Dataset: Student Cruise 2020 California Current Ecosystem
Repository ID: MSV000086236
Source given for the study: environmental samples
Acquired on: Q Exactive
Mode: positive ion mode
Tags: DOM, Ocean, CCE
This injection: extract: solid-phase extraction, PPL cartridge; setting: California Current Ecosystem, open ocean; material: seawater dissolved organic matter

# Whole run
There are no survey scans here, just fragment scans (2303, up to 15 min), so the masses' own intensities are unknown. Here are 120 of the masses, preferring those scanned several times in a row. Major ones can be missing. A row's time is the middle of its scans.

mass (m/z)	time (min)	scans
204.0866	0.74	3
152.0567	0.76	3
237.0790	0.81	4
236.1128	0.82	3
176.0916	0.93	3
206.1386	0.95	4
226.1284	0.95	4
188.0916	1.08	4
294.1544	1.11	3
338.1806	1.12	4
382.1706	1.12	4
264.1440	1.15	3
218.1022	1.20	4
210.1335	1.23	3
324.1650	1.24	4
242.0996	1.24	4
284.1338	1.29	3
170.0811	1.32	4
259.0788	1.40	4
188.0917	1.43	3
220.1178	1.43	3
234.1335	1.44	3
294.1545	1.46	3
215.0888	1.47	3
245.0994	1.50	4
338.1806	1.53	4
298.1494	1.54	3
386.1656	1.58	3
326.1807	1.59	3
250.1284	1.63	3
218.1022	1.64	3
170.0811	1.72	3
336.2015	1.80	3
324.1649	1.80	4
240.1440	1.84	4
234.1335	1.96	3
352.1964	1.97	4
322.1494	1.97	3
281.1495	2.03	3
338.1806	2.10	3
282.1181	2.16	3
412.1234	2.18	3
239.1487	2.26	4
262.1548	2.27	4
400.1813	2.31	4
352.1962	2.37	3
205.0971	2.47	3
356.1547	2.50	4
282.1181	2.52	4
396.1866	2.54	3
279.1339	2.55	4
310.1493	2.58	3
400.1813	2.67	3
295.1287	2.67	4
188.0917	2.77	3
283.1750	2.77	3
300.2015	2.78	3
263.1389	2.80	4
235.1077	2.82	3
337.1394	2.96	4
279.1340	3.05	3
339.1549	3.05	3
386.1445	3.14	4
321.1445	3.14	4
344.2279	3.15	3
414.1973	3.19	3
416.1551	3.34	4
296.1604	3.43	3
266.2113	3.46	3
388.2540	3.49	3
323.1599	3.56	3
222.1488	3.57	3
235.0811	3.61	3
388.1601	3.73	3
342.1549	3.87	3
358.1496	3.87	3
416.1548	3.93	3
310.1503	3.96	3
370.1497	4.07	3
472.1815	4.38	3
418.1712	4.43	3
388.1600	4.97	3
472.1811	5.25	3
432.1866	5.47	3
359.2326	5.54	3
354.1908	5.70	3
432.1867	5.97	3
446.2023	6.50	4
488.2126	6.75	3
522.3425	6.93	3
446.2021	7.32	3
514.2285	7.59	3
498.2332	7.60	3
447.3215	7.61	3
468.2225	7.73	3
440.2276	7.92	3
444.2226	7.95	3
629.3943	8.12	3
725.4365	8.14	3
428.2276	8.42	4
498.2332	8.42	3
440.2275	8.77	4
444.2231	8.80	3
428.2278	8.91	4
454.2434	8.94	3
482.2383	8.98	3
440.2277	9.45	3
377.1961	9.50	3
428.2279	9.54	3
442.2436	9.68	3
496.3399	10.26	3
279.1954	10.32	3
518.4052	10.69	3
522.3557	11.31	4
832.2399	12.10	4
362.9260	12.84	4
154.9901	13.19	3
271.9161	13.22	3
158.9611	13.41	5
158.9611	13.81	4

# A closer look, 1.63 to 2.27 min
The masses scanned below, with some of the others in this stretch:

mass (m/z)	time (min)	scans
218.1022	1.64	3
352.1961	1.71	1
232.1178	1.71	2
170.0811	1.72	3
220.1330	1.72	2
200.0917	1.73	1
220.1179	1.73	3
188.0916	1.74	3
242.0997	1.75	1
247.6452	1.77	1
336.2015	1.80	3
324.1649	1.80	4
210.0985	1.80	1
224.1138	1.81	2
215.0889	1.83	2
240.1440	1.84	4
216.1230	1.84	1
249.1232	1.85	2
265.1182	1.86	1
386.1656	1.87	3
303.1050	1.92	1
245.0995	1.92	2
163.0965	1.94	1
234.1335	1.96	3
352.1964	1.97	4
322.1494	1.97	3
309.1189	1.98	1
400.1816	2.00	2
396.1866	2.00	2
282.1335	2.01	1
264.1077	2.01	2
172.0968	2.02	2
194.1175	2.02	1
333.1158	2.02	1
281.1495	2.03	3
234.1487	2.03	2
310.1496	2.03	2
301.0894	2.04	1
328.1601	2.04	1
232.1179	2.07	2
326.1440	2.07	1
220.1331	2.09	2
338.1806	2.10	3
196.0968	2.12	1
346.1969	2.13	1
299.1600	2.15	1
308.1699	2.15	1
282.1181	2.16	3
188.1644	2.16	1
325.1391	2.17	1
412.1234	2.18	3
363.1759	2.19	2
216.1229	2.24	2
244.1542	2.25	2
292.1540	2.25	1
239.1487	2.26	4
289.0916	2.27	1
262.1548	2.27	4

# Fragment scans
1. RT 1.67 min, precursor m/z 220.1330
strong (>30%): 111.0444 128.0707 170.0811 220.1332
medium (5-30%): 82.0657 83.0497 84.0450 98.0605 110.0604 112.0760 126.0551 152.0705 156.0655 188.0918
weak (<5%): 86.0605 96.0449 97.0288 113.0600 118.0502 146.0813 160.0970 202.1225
Likely formula C13H17NO2 ([M+H]+, ion C13H18NO2+). (p = 0.78).
Assigned peaks:
m/z 82.0657 C5H8N+
m/z 83.0497 C5H7O+
m/z 84.0450 C4H6NO+
m/z 86.0605 C4H8NO+
m/z 96.0449 C5H6NO+
m/z 97.0288 C5H5O2+
m/z 98.0605 C5H8NO+
m/z 110.0604 C6H8NO+
m/z 111.0444 C6H7O2+
m/z 112.0760 C6H10NO+
m/z 113.0600 C6H9O2+
m/z 126.0551 C6H8NO2+
m/z 128.0707 C6H10NO2+
m/z 152.0705 C8H10NO2+
m/z 202.1225 C13H16NO+
m/z 220.1332 C13H18NO2+ (precursor)

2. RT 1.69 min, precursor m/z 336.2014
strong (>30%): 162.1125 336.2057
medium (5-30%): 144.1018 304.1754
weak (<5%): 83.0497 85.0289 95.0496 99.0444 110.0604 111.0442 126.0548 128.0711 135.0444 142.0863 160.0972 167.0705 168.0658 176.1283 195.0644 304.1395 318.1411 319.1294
Likely formula C15H29NO7 ([M+H]+, ion C15H30NO7+). (p = 0.72).
Assigned peaks:
m/z 99.0444 C5H7O2+
m/z 144.1018 C7H14NO2+
m/z 162.1125 C7H16NO3+
m/z 304.1754 C14H26NO6+
m/z 336.2057 C15H30NO7+ (precursor)

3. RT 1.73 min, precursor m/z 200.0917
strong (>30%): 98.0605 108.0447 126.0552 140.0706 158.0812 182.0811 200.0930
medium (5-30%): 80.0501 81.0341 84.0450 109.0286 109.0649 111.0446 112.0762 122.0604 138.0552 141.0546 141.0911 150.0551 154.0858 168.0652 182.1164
The ion is C9H14NO4+. (p = 1.00).
Assigned peaks:
m/z 80.0501 C5H6N+
m/z 81.0341 C5H5O+
m/z 84.0450 C4H6NO+
m/z 98.0605 C5H8NO+
m/z 108.0447 C6H6NO+
m/z 109.0286 C6H5O2+
m/z 109.0649 C7H9O+
m/z 111.0446 C6H7O2+
m/z 112.0762 C6H10NO+
m/z 122.0604 C7H8NO+
m/z 126.0552 C6H8NO2+
m/z 138.0552 C7H8NO2+
m/z 140.0706 C7H10NO2+
m/z 141.0546 C7H9O3+
m/z 141.0911 C8H13O2+
m/z 150.0551 C8H8NO2+
m/z 154.0858 C8H12NO2+
m/z 158.0812 C7H12NO3+
m/z 168.0652 C8H10NO3+
m/z 182.0811 C9H12NO3+
m/z 200.0930 C9H14NO4+ (precursor)

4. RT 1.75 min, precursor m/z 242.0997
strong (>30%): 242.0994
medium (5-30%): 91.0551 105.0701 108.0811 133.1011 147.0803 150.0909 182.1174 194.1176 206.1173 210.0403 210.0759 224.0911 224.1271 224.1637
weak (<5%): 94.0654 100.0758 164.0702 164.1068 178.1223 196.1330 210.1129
The ion is C9H17NNaO5+. Another ion of the same compound would help confirm this.

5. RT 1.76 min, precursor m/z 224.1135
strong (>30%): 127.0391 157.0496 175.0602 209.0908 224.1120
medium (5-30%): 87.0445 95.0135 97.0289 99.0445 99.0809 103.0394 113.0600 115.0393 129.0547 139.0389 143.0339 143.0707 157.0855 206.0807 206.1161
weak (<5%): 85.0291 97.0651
By mass alone: 103.0394 C4H7O3+, 87.0445 C4H7O2+. Formula: undetermined. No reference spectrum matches.

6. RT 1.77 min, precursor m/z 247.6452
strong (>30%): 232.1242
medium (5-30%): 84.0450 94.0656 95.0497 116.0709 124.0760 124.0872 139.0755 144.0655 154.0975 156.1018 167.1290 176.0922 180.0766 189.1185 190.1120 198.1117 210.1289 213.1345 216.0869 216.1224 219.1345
Formula: undetermined. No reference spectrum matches.

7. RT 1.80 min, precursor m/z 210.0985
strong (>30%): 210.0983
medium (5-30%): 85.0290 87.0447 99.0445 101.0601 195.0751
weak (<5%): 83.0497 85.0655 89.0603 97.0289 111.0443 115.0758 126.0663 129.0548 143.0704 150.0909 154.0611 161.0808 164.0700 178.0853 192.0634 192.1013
Likely formula C8H11N5O2 ([M+H]+, ion C8H12N5O2+). (p = 0.96).
Assigned peaks:
m/z 83.0497 C5H7O+
m/z 85.0290 C4H5O2+
m/z 85.0655 C5H9O+
m/z 87.0447 C4H7O2+
m/z 97.0289 C5H5O2+
m/z 99.0445 C5H7O2+
m/z 101.0601 C5H9O2+
m/z 126.0663 C5H8N3O+
m/z 154.0611 C6H8N3O2+
m/z 195.0751 C7H9N5O2+•
m/z 210.0983 C8H12N5O2+ (precursor)

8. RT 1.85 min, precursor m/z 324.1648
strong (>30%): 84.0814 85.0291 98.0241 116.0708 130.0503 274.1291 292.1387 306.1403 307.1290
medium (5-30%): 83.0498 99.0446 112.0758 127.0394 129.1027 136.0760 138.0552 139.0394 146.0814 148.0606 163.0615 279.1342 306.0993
Losses from the precursor: CH4O to 292.1387. By mass alone: 163.0615 C7H7N4O+, 148.0606 C5H10NO4+, 146.0814 C6H12NO3+, 139.0394 C7H7O3+, 138.0552 C7H8NO2+, 136.0760 C8H10NO+, 130.0503 C5H8NO3+, 129.1027 C6H13N2O+, 127.0394 C6H7O3+, 116.0708 C5H10NO2+, 112.0758 C6H10NO+, 99.0446 C5H7O2+, 98.0241 C4H4NO2+, 85.0291 C4H5O2+, 84.0814 C5H10N+, 83.0498 C5H7O+. Possible markers: 136.0760 (tyrosine immonium), 84.0814 (lysine or pipecolate immonium). Formula: undetermined. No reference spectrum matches.

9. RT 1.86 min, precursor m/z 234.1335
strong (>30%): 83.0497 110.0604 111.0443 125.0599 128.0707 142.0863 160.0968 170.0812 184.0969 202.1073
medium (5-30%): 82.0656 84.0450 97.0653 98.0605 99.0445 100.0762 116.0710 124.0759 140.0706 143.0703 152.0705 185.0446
Tentatively N-(4-hydroxy-2,5-dimethoxy-6-methyloxan-3-yl)acetamide, COC1OC(C)C(OC)C(O)C1NC(C)=O or a related isomer (C10H19NO5, [M+H]+). (p = 0.51). Class: Organooxygen compounds.
Assigned peaks:
m/z 82.0656 C5H8N+
m/z 83.0497 C5H7O+
m/z 84.0450 C4H6NO+
m/z 97.0653 C6H9O+
m/z 98.0605 C5H8NO+
m/z 99.0445 C5H7O2+
m/z 100.0762 C5H10NO+
m/z 110.0604 C6H8NO+
m/z 111.0443 C6H7O2+
m/z 116.0710 C5H10NO2+
m/z 124.0759 C7H10NO+
m/z 125.0599 C7H9O2+
m/z 128.0707 C6H10NO2+
m/z 140.0706 C7H10NO2+
m/z 142.0863 C7H12NO2+
m/z 143.0703 C7H11O3+
m/z 152.0705 C8H10NO2+
m/z 160.0968 C7H14NO3+
m/z 170.0812 C8H12NO3+
m/z 184.0969 C9H14NO3+
m/z 202.1073 C9H16NO4+

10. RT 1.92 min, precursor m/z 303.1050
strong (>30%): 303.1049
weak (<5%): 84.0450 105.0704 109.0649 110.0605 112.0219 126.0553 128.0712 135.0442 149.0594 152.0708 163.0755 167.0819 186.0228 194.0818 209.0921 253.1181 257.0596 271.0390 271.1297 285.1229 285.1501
The ion is C11H20NaO8+. Another ion of the same compound would help confirm this.

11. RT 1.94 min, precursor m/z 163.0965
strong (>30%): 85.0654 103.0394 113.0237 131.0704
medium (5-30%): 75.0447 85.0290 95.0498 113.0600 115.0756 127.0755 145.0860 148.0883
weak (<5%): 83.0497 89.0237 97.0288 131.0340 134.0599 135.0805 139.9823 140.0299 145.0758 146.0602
The ion is C7H15O4+. (p = 1.00).
Assigned peaks:
m/z 75.0447 C3H7O2+
m/z 85.0290 C4H5O2+
m/z 85.0654 C5H9O+
m/z 95.0498 C6H7O+
m/z 103.0394 C4H7O3+
m/z 113.0600 C6H9O2+
m/z 115.0756 C6H11O2+
m/z 127.0755 C7H11O2+
m/z 131.0704 C6H11O3+
m/z 145.0860 C7H13O3+

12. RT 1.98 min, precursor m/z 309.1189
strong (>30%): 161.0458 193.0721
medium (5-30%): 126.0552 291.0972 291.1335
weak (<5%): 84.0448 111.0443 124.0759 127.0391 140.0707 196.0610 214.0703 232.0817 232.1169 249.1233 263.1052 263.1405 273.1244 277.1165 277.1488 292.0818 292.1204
Likely formula C13H16N4O5 ([M+H]+, ion C13H17N4O5+). (p = 0.94). Class: Purine nucleosides.
Possible structures for C13H16N4O5 [M+H]+ (probability):
COC(=O)c1cn(C2CC(O)C(CO)O2)c2ncnc(N)c12 (in silico) (0.15)
not listed (0.85)
Assigned peaks:
m/z 126.0552 C6H8NO2+
m/z 193.0721 C8H9N4O2+

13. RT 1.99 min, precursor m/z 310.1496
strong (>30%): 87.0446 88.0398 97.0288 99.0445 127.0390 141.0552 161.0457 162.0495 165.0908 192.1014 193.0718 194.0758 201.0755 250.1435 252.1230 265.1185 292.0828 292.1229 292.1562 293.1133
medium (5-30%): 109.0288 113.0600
The ion is C12H24NO8+. A better scan would help confirm this. (p = 0.94).
Assigned peaks:
m/z 87.0446 C4H7O2+
m/z 97.0288 C5H5O2+
m/z 99.0445 C5H7O2+
m/z 109.0288 C6H5O2+
m/z 113.0600 C6H9O2+
m/z 127.0390 C6H7O3+
m/z 141.0552 C7H9O3+
m/z 161.0457 C6H9O5+
m/z 165.0908 C10H13O2+
m/z 193.0718 C7H13O6+
m/z 201.0755 C9H13O5+

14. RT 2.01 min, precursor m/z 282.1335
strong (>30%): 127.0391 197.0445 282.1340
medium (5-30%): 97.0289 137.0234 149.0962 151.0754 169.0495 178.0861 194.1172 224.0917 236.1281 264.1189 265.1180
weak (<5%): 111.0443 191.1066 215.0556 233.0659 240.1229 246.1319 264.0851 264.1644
[M+H]+ of C14H19NO5; probably CC(=O)CC(C)NC(Cc1ccc(O)c(O)c1)C(=O)O or a near isomer. (p = 0.70).
Assigned peaks:
m/z 97.0289 C5H5O2+
m/z 111.0443 C6H7O2+
m/z 127.0391 C6H7O3+
m/z 137.0234 C7H5O3+
m/z 149.0962 C10H13O+
m/z 151.0754 C9H11O2+
m/z 169.0495 C8H9O4+
m/z 178.0861 C10H12NO2+
m/z 194.1172 C11H16NO2+
m/z 197.0445 C9H9O5+
m/z 224.0917 C11H14NO4+
m/z 236.1281 C13H18NO3+
m/z 282.1340 C14H20NO5+ (precursor)

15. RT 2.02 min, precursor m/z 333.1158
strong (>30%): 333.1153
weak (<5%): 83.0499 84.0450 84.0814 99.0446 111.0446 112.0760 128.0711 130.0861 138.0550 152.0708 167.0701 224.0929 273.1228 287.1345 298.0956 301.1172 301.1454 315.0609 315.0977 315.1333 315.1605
By mass alone: 152.0708 C8H10NO2+, 138.0550 C7H8NO2+, 128.0711 C6H10NO2+, 112.0760 C6H10NO+, 111.0446 C6H7O2+, 99.0446 C5H7O2+, 84.0814 C5H10N+, 84.0450 C4H6NO+. Possible markers: 84.0814 (lysine or pipecolate immonium), 84.0450 (glutamate or glutamine fragment). Formula: undetermined. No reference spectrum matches.

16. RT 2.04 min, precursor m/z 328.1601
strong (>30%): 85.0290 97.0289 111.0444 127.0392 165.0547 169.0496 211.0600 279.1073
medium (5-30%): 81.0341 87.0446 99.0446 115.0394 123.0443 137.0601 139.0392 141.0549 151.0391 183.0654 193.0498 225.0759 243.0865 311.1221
Likely formula C12H22O9 ([M+NH4]+, ion C12H26NO9+). (p = 0.94). Class: Organooxygen compounds.
Assigned peaks:
m/z 81.0341 C5H5O+
m/z 85.0290 C4H5O2+
m/z 87.0446 C4H7O2+
m/z 97.0289 C5H5O2+
m/z 99.0446 C5H7O2+
m/z 111.0444 C6H7O2+
m/z 115.0394 C5H7O3+
m/z 123.0443 C7H7O2+
m/z 127.0392 C6H7O3+
m/z 137.0601 C8H9O2+
m/z 139.0392 C7H7O3+
m/z 141.0549 C7H9O3+
m/z 151.0391 C8H7O3+
m/z 165.0547 C9H9O3+
m/z 169.0496 C8H9O4+
m/z 183.0654 C9H11O4+
m/z 211.0600 C10H11O5+
m/z 225.0759 C11H13O5+
m/z 243.0865 C11H15O6+
m/z 279.1073 C11H19O8+

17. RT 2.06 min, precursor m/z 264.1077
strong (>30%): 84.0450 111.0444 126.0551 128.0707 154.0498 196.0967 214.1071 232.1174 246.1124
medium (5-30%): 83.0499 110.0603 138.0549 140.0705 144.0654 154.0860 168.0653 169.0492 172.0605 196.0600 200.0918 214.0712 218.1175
Best ion formula, uncertain: C10H18NO7+. A better scan would help confirm this. (p = 0.82).
Assigned peaks:
m/z 83.0499 C5H7O+
m/z 111.0444 C6H7O2+
m/z 154.0498 C7H8NO3+
m/z 154.0860 C8H12NO2+
m/z 168.0653 C8H10NO3+
m/z 169.0492 C8H9O4+
m/z 172.0605 C7H10NO4+
m/z 196.0600 C9H10NO4+
m/z 200.0918 C9H14NO4+
m/z 214.0712 C9H12NO5+

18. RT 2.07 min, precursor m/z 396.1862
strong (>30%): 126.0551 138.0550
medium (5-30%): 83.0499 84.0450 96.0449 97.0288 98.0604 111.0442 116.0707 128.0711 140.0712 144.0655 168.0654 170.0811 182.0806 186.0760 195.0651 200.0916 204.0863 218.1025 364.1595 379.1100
Tentatively COC1OC(C)C(OC2OC(CO)C(O)C(OC)C2NC(C)=O)C(O)C1O or a related isomer (C16H29NO10, [M+H]+). (p = 0.50). Class: Organooxygen compounds.
Assigned peaks:
m/z 83.0499 C5H7O+
m/z 84.0450 C4H6NO+
m/z 96.0449 C5H6NO+
m/z 97.0288 C5H5O2+
m/z 98.0604 C5H8NO+
m/z 111.0442 C6H7O2+
m/z 116.0707 C5H10NO2+
m/z 126.0551 C6H8NO2+
m/z 128.0711 C6H10NO2+
m/z 138.0550 C7H8NO2+
m/z 140.0712 C7H10NO2+
m/z 144.0655 C6H10NO3+
m/z 168.0654 C8H10NO3+
m/z 170.0811 C8H12NO3+
m/z 186.0760 C8H12NO4+
m/z 195.0651 C10H11O4+
m/z 200.0916 C9H14NO4+
m/z 204.0863 C8H14NO5+
m/z 218.1025 C9H16NO5+

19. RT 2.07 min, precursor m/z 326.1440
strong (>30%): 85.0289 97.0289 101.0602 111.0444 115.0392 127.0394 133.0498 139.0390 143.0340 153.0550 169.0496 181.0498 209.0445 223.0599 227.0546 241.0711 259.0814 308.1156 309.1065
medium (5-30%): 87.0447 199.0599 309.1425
The ion is C12H24NO9+. (p = 0.97).
Assigned peaks:
m/z 85.0289 C4H5O2+
m/z 87.0447 C4H7O2+
m/z 97.0289 C5H5O2+
m/z 101.0602 C5H9O2+
m/z 111.0444 C6H7O2+
m/z 115.0392 C5H7O3+
m/z 127.0394 C6H7O3+
m/z 133.0498 C5H9O4+
m/z 139.0390 C7H7O3+
m/z 143.0340 C6H7O4+
m/z 153.0550 C8H9O3+
m/z 169.0496 C8H9O4+
m/z 181.0498 C9H9O4+
m/z 199.0599 C9H11O5+
m/z 209.0445 C10H9O5+
m/z 223.0599 C11H11O5+
m/z 241.0711 C11H13O6+
m/z 259.0814 C11H15O7+

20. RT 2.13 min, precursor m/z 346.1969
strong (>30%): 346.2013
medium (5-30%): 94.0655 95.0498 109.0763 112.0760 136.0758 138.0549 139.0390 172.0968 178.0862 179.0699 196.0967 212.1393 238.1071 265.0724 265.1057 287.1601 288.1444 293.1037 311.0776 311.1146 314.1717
Losses from the precursor: CH4O to 314.1717. By mass alone: 172.0968 C8H14NO3+, 139.0390 C7H7O3+, 138.0549 C7H8NO2+, 136.0758 C8H10NO+, 112.0760 C6H10NO+, 109.0763 C6H9N2+, 95.0498 C6H7O+, 94.0655 C6H8N+. Possible markers: 136.0758 (tyrosine immonium). Formula: undetermined. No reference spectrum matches.

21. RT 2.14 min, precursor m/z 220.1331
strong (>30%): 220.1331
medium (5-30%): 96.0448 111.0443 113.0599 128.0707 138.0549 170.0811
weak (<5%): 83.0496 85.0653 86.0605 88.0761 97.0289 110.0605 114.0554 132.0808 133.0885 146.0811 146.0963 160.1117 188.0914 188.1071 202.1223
Likely formula C13H17NO2 ([M+H]+, ion C13H18NO2+). (p = 0.79).
Assigned peaks:
m/z 83.0496 C5H7O+
m/z 85.0653 C5H9O+
m/z 86.0605 C4H8NO+
m/z 88.0761 C4H10NO+
m/z 96.0448 C5H6NO+
m/z 97.0289 C5H5O2+
m/z 110.0605 C6H8NO+
m/z 111.0443 C6H7O2+
m/z 113.0599 C6H9O2+
m/z 114.0554 C5H8NO2+
m/z 128.0707 C6H10NO2+
m/z 132.0808 C9H10N+
m/z 138.0549 C7H8NO2+
m/z 146.0963 C10H12N+
m/z 160.1117 C11H14N+
m/z 188.1071 C12H14NO+
m/z 202.1223 C13H16NO+
m/z 220.1331 C13H18NO2+ (precursor)

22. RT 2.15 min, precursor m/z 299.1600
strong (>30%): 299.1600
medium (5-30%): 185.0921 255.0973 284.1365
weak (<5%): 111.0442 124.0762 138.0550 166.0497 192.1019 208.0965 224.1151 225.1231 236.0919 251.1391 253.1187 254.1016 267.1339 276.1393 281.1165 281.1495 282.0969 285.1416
Likely formula C14H22N2O5 ([M+H]+, ion C14H23N2O5+). (p = 0.94).
Assigned peaks:
m/z 111.0442 C6H7O2+
m/z 124.0762 C7H10NO+
m/z 138.0550 C7H8NO2+
m/z 166.0497 C8H8NO3+
m/z 185.0921 C8H13N2O3+
m/z 192.1019 C11H14NO2+
m/z 208.0965 C11H14NO3+
m/z 225.1231 C11H17N2O3+
m/z 236.0919 C12H14NO4+
m/z 251.1391 C13H19N2O3+
m/z 253.1187 C12H17N2O4+
m/z 255.0973 C11H15N2O5+
m/z 267.1339 C13H19N2O4+
m/z 281.1495 C14H21N2O4+
m/z 284.1365 C13H20N2O5+•
m/z 299.1600 C14H23N2O5+ (precursor)

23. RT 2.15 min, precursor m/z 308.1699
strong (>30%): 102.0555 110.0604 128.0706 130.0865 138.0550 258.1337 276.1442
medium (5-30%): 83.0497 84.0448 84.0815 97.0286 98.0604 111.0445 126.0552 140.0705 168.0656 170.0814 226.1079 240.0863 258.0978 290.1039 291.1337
Losses from the precursor: CH4O to 276.1442. By mass alone: 138.0550 C7H8NO2+, 130.0865 C6H12NO2+, 128.0706 C6H10NO2+, 126.0552 C6H8NO2+, 111.0445 C6H7O2+, 110.0604 C6H8NO+, 102.0555 C4H8NO2+, 98.0604 C5H8NO+, 97.0286 C5H5O2+, 84.0815 C5H10N+, 84.0448 C4H6NO+, 83.0497 C5H7O+. Possible markers: 84.0815 (lysine or pipecolate immonium), 84.0448 (glutamate or glutamine fragment). Formula: undetermined. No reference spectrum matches.

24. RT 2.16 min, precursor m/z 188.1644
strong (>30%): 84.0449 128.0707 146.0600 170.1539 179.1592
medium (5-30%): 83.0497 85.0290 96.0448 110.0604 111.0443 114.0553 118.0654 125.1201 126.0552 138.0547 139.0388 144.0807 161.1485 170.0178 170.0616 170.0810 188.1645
Likely formula C10H21NO2 ([M+H]+, ion C10H22NO2+). Much of the strong signal is not assigned to this ion.

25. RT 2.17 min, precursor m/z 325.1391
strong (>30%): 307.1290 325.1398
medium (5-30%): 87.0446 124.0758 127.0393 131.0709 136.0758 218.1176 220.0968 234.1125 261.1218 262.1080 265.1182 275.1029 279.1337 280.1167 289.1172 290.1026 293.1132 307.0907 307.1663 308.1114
Likely formula C15H20N2O6 ([M+H]+, ion C15H21N2O6+). (p = 0.73).
Assigned peaks:
m/z 87.0446 C4H7O2+
m/z 124.0758 C7H10NO+
m/z 127.0393 C6H7O3+
m/z 131.0709 C6H11O3+
m/z 136.0758 C8H10NO+
m/z 218.1176 C13H16NO2+
m/z 220.0968 C12H14NO3+
m/z 234.1125 C13H16NO3+
m/z 262.1080 C14H16NO4+
m/z 265.1182 C13H17N2O4+
m/z 275.1029 C14H15N2O4+
m/z 290.1026 C15H16NO5+
m/z 293.1132 C14H17N2O5+
m/z 307.1290 C15H19N2O5+
m/z 325.1398 C15H21N2O6+ (precursor)

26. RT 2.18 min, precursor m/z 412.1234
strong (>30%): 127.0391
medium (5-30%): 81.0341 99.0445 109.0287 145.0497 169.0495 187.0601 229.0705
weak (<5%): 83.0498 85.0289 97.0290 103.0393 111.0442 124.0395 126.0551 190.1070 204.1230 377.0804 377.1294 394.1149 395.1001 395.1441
The ion is C18H22NO10+. (p = 0.98).
Assigned peaks:
m/z 81.0341 C5H5O+
m/z 99.0445 C5H7O2+
m/z 109.0287 C6H5O2+
m/z 127.0391 C6H7O3+
m/z 145.0497 C6H9O4+
m/z 169.0495 C8H9O4+
m/z 187.0601 C8H11O5+
m/z 229.0705 C10H13O6+

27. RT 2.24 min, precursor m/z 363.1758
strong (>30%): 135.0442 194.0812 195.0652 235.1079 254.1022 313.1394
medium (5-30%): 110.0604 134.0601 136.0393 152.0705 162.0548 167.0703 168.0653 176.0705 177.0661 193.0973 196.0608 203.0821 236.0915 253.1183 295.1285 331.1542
Likely formula C15H26N2O8 ([M+H]+, ion C15H27N2O8+). (p = 0.96). Class: Organooxygen compounds.
Possible structures for C15H26N2O8 [M+H]+ (probability):
COC(=O)C1(OC)CC(O)C(NC(C)=O)C(C(NC(C)=O)C(C)O)O1 (in silico) (0.14)
not listed (0.86)
Assigned peaks:
m/z 110.0604 C6H8NO+
m/z 134.0601 C8H8NO+
m/z 135.0442 C8H7O2+
m/z 136.0393 C7H6NO2+
m/z 152.0705 C8H10NO2+
m/z 162.0548 C9H8NO2+
m/z 167.0703 C9H11O3+
m/z 168.0653 C8H10NO3+
m/z 176.0705 C10H10NO2+
m/z 177.0661 C9H9N2O2+
m/z 193.0973 C10H13N2O2+
m/z 194.0812 C10H12NO3+
m/z 195.0652 C10H11O4+
m/z 196.0608 C9H10NO4+
m/z 235.1079 C12H15N2O3+
m/z 236.0915 C12H14NO4+
m/z 253.1183 C12H17N2O4+
m/z 254.1022 C12H16NO5+
m/z 313.1394 C14H21N2O6+

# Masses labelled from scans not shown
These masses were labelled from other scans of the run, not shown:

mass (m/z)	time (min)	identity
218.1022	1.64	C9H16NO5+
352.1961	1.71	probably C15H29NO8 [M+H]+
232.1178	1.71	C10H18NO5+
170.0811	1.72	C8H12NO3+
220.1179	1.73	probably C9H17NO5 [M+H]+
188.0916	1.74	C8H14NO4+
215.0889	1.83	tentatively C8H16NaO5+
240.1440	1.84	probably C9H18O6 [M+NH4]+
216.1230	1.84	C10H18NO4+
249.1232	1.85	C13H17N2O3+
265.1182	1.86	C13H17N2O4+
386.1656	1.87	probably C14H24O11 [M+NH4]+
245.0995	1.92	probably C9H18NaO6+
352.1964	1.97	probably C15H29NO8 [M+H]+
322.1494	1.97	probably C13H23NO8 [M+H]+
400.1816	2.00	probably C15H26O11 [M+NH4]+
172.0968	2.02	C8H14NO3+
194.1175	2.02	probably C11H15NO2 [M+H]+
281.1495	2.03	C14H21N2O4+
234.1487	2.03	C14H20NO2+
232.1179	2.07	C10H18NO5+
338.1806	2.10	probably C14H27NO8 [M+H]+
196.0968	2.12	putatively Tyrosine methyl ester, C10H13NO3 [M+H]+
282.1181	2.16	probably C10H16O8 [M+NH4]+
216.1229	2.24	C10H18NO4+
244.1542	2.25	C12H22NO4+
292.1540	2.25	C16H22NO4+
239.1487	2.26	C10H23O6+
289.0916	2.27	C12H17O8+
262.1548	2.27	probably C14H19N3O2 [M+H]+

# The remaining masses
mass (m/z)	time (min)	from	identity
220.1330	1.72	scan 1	probably C13H17NO2 [M+H]+
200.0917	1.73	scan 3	C9H14NO4+
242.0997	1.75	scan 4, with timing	probably [M+Na]+ of the molecule that gives 220.1179 (C9H17NO5)
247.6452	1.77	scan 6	not assigned
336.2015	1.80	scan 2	probably C15H29NO7 [M+H]+
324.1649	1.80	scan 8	not assigned
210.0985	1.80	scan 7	probably C8H11N5O2 [M+H]+
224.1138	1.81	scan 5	not assigned
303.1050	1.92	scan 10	probably C11H20NaO8+
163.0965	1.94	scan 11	C7H15O4+
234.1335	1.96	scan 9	tentatively N-(4-hydroxy-2,5-dimethoxy-6-methyloxan-3-yl)acetamide or an isomer, C10H19NO5 [M+H]+
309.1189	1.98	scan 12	probably C13H16N4O5 [M+H]+
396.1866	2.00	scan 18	tentatively COC1OC(C)C(OC2OC(CO)C(O)C(OC)C2NC(C)=O)C(O)C1O or an isomer, C16H29NO10 [M+H]+
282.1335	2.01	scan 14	likely CC(=O)CC(C)NC(Cc1ccc(O)c(O)c1)C(=O)O or an isomer, C14H19NO5 [M+H]+
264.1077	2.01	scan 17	tentatively C10H18NO7+
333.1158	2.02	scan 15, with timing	probably [M+Na]+ of the molecule that gives 328.1601 (C12H22O9)
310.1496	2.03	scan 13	probably C12H24NO8+
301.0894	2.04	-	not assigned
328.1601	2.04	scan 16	probably C12H22O9 [M+NH4]+
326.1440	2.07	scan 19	C12H24NO9+
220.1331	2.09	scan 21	probably C13H17NO2 [M+H]+
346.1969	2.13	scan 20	not assigned
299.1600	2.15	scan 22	probably C14H22N2O5 [M+H]+
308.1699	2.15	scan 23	not assigned
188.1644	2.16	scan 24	probably C10H21NO2 [M+H]+ (the spectrum may be mixed)
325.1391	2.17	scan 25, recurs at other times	probably C15H20N2O6 [M+H]+ (perhaps background, or a peak's tail)
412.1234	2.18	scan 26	C18H22NO10+
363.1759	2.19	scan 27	probably C15H26N2O8 [M+H]+

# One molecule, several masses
- At 1.73 min, 2 masses probably come from one molecule, C9H17NO5: 220.1179 [M+H]+ and 242.0997 [M+Na]+.
- At 2.04 min, 2 masses probably come from one molecule, C12H22O9: 328.1601 [M+NH4]+ and 333.1158 [M+Na]+.